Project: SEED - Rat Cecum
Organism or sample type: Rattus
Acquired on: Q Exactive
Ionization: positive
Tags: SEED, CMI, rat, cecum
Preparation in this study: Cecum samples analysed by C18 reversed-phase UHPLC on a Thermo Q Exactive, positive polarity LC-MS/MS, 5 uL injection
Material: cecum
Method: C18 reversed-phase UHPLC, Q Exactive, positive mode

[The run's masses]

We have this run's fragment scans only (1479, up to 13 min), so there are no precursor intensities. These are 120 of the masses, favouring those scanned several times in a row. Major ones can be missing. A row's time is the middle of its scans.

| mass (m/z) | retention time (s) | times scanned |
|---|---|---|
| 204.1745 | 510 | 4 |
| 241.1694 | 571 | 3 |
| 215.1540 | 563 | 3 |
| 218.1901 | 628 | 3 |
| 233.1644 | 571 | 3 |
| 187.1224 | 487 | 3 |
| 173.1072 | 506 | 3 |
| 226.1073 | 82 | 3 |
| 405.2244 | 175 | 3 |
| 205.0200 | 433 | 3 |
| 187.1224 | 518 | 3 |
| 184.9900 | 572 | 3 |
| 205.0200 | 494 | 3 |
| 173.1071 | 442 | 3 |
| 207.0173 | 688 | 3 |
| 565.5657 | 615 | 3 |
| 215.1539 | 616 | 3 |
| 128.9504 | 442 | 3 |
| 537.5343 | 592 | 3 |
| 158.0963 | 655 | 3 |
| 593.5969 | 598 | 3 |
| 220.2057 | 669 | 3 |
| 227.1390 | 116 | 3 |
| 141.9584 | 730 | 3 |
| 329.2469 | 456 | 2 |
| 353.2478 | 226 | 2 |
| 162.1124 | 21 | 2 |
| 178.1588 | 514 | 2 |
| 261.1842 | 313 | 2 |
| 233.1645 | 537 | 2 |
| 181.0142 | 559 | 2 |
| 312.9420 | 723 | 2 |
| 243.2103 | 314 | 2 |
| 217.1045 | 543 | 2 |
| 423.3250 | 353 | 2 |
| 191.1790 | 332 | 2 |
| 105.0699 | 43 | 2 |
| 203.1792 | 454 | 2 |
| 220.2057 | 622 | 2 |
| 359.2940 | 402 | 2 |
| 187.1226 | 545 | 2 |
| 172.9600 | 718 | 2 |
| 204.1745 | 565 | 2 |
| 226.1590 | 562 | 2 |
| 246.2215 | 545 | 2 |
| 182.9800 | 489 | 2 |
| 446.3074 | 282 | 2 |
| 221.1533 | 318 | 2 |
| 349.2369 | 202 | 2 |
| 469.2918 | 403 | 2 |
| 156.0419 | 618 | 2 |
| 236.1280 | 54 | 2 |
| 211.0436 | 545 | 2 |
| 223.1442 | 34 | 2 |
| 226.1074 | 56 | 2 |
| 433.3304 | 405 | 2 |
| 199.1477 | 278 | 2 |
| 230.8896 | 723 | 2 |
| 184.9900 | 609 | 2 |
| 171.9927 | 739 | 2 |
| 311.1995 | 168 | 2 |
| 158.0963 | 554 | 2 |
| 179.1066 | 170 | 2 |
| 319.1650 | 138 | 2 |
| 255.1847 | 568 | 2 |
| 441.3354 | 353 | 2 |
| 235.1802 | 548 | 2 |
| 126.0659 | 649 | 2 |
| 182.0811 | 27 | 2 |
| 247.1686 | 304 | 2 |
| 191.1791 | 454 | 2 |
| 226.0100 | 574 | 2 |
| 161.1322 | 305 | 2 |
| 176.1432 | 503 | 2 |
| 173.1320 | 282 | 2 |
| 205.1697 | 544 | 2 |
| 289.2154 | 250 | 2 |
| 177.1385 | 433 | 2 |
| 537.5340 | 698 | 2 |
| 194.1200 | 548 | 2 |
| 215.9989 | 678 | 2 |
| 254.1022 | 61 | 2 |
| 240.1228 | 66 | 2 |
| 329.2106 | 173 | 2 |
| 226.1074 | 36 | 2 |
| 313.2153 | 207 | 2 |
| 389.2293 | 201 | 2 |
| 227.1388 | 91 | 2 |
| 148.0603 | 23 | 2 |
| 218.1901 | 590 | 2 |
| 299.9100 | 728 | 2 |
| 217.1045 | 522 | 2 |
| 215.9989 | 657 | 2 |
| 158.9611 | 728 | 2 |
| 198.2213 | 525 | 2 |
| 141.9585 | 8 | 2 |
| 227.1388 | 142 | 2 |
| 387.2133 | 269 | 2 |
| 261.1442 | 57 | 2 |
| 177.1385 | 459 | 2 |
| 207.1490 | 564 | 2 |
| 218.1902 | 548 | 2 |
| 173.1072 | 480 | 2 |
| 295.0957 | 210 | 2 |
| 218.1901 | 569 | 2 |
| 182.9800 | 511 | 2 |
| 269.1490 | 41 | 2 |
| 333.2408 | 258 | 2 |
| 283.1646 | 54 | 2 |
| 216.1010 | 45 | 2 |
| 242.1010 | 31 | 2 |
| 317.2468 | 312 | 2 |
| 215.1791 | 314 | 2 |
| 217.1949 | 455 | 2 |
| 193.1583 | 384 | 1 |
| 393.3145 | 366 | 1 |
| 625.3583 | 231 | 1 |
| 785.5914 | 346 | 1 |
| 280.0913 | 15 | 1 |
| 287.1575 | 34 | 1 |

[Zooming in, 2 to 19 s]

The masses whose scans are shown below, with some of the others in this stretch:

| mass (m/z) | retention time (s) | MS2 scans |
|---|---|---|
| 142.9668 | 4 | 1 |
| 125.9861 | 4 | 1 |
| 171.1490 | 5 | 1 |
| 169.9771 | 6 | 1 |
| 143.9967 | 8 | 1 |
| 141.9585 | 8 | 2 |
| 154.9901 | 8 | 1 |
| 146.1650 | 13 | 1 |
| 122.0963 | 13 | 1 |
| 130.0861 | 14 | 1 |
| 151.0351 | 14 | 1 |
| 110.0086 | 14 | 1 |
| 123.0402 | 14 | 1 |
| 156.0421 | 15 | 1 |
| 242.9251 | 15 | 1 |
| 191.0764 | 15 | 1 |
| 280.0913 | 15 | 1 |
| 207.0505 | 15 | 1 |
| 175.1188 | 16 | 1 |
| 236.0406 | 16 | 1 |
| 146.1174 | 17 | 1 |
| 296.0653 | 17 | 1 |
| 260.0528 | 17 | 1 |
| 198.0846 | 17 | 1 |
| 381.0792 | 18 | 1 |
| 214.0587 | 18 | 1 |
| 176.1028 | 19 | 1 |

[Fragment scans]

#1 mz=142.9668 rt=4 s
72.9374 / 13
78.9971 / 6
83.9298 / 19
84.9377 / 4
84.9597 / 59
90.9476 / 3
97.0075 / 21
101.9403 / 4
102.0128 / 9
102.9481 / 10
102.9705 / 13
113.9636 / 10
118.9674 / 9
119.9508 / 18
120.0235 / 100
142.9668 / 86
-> Reads as inorganic or metal-containing ion.

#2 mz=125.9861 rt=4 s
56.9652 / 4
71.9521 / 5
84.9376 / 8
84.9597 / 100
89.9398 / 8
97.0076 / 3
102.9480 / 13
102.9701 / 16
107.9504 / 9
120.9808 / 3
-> Reads as inorganic or metal-containing ion.

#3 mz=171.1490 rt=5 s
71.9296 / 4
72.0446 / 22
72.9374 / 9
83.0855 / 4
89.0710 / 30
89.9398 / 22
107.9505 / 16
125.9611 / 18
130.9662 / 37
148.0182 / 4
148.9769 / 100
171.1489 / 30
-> Ion formula probably C9H19N2O+. Some main peaks are unassigned, so the spectrum may be mixed.

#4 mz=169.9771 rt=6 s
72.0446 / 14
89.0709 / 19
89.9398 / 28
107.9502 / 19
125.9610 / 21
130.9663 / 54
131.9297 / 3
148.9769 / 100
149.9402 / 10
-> Reads as inorganic or metal-containing ion.

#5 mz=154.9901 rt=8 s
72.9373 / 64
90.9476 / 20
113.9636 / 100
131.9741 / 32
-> Reads as inorganic or metal-containing ion.

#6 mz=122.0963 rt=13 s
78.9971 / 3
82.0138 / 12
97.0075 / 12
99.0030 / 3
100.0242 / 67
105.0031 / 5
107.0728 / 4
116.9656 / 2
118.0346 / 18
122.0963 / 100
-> Ion formula probably C8H12N+.

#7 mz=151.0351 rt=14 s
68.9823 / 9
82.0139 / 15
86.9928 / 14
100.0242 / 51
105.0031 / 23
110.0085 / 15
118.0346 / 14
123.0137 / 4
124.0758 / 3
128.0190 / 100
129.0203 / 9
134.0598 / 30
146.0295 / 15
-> Likely magnesium adduct ion: MgC5H7N2O2+.

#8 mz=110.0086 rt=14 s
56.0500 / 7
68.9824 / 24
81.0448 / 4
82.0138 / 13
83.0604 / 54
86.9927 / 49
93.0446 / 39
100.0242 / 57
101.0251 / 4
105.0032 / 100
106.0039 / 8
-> Likely magnesium adduct ion: MgC3H4NO2+.

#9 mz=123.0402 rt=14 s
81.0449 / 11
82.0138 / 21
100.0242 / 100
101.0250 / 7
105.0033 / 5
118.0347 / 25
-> Likely magnesium adduct ion: MgC4H7N2O+.

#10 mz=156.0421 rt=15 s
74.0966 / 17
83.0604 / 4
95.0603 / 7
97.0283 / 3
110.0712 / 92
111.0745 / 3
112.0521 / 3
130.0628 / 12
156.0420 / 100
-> Reads as inorganic or metal-containing ion. This scan alone may not settle the call.

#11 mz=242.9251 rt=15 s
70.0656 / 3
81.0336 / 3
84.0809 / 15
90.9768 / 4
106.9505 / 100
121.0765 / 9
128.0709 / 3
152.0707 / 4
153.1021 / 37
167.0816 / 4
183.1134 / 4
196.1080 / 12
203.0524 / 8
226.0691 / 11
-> Likely salt cluster ion: C3HO4F3Na2K+. This scan alone may not settle the call.

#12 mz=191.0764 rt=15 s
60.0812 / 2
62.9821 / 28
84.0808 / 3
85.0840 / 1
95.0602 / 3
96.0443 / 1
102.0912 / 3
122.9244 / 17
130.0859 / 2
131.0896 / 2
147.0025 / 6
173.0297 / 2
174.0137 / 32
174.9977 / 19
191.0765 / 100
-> Small ions: 130.0859 C6H12NO2+.

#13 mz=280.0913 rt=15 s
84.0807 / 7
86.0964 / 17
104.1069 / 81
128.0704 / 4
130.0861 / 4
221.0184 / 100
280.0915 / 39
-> Glycero-3-phosphocholine, C[N+](C)(C)CCOP(=O)([O-])OCC(O)CO; C8H20NO6P, [M+Na]+. No standard was run. Class: Glycerophospholipids.
Possible structures for C8H20NO6P [M+Na]+ (probability): Glycero-3-phosphocholine, C[N+](C)(C)CCOP(=O)([O-])OCC(O)CO, p=0.98 | not listed, p=0.02
Fragment ions: m/z 280.0915 C8H20NNaO6P+ precursor | m/z 221.0184 C5H11NaO6P+ (piece *CCOP(=O)([O-])OCC(O)CO) | m/z 130.0861 C6H12NO2+ | m/z 128.0704 C6H10NO2+ | m/z 104.1069 C5H14NO+ choline | m/z 86.0964 C5H12N+ | m/z 84.0807 C5H10N+

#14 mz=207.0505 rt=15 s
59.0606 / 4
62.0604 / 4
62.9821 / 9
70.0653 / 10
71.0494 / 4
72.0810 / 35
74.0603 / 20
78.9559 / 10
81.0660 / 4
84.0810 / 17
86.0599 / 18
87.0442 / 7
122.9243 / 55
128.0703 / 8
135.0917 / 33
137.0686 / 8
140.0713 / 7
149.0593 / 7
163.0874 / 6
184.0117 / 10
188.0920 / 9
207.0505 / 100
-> Small ions: 128.0703 C6H10NO2+, 87.0442 C4H7O2+, 86.0599 C4H8NO+, 71.0494 C4H7O+, 59.0606 C2H7N2+.

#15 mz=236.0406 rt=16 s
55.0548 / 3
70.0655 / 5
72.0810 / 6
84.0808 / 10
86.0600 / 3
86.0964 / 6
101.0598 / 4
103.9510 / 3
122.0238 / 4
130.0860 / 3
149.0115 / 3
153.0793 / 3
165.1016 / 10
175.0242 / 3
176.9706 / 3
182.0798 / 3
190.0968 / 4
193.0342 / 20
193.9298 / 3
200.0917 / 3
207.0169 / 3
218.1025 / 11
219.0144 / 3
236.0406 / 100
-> Ion formula probably C6H12KN3NaO3+. This ion alone may not settle the call.
Fragment ions: m/z 236.0406 C6H12KN3NaO3+ precursor | m/z 219.0144 C6H9KN2NaO3+ | m/z 193.0342 C5H11KN2NaO2+ | m/z 175.0242 C5H9KN2NaO+ | m/z 149.0115 C5H6KN2O+ | m/z 122.0238 C6H4NO2+ | m/z 101.0598 C5H9O2+ | m/z 86.0964 C5H12N+ | m/z 86.0600 C4H8NO+ | m/z 84.0808 C5H10N+ | m/z 72.0810 C4H10N+ | m/z 70.0655 C4H8N+ | m/z 55.0548 C4H7+

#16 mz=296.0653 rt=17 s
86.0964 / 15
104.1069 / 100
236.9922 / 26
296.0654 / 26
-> Comes out with scan 13, and together they fit one molecule, C8H20NO6P, as [M+Na]+ there and [M+K]+ here. Likely Glycero-3-phosphocholine, C[N+](C)(C)CCOP(=O)([O-])OCC(O)CO (C8H20NO6P, [M+K]+). Class: Glycerophospholipids.
Possible structures for C8H20NO6P [M+K]+ (probability): Glycero-3-phosphocholine, C[N+](C)(C)CCOP(=O)([O-])OCC(O)CO, p=0.87 | not listed, p=0.13
Fragment ions: m/z 296.0654 C8H20KNO6P+ precursor | m/z 236.9922 C5H11KO6P+ (piece *CCOP(=O)([O-])OCC(O)CO) | m/z 104.1069 C5H14NO+ choline | m/z 86.0964 C5H12N+

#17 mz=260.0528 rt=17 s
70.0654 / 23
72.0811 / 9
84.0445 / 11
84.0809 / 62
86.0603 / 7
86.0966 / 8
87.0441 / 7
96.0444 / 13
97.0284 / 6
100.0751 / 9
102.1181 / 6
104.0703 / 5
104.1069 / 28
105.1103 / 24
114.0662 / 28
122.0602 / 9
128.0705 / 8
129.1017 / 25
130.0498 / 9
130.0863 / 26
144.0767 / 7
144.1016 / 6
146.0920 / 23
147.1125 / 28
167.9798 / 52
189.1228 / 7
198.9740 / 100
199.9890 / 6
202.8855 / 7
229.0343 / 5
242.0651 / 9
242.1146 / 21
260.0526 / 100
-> Ion formula probably C6H15NO8P+. The call may need more than this one scan.

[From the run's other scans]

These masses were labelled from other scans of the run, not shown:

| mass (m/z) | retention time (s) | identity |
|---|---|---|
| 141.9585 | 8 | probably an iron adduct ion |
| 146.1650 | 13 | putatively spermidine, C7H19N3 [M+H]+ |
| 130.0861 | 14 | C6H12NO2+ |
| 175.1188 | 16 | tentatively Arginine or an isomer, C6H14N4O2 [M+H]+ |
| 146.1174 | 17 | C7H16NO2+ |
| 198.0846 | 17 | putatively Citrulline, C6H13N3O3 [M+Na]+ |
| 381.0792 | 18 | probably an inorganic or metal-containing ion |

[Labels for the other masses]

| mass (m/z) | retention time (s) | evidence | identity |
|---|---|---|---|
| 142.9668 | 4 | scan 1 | probably an inorganic or metal-containing ion |
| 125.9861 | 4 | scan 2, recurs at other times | probably an inorganic or metal-containing ion (perhaps background, or a peak's tail) |
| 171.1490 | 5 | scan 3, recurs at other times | tentatively C9H19N2O+ (the spectrum may be mixed) (perhaps background, or a peak's tail) |
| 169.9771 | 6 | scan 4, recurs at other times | probably an inorganic or metal-containing ion (perhaps background, or a peak's tail) |
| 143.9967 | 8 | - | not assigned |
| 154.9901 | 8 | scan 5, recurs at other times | probably an inorganic or metal-containing ion (perhaps background, or a peak's tail) |
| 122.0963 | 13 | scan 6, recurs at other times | tentatively C8H12N+ (perhaps background, or a peak's tail) |
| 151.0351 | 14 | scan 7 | probably a magnesium adduct ion |
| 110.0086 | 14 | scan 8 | probably a magnesium adduct ion |
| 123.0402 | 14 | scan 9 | probably a magnesium adduct ion |
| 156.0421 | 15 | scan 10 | probably an inorganic or metal-containing ion |
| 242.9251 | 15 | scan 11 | probably a salt cluster ion |
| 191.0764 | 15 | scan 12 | not assigned |
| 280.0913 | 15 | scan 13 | Glycero-3-phosphocholine, C8H20NO6P [M+Na]+ |
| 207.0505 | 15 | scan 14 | not assigned |
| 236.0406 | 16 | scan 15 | tentatively C6H12KN3NaO3+ |
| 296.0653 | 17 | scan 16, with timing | probably [M+K]+ of the molecule that gives 280.0913 (Glycero-3-phosphocholine) |
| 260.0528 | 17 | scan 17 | tentatively C6H15NO8P+ |
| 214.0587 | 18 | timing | probably [M+K]+ of the molecule that gives 198.0846 (putatively Citrulline) |
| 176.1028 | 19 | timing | probably [M+H]+ of the molecule that gives 198.0846 (putatively Citrulline) |

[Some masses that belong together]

- At 15 s, 2 masses probably come from one molecule, Glycero-3-phosphocholine (C8H20NO6P): 280.0913 [M+Na]+ and 296.0653 [M+K]+.
- At 17 s, 3 masses probably come from one molecule, putatively Citrulline (C6H13N3O3): 198.0846 [M+Na]+, 176.1028 [M+H]+ and 214.0587 [M+K]+.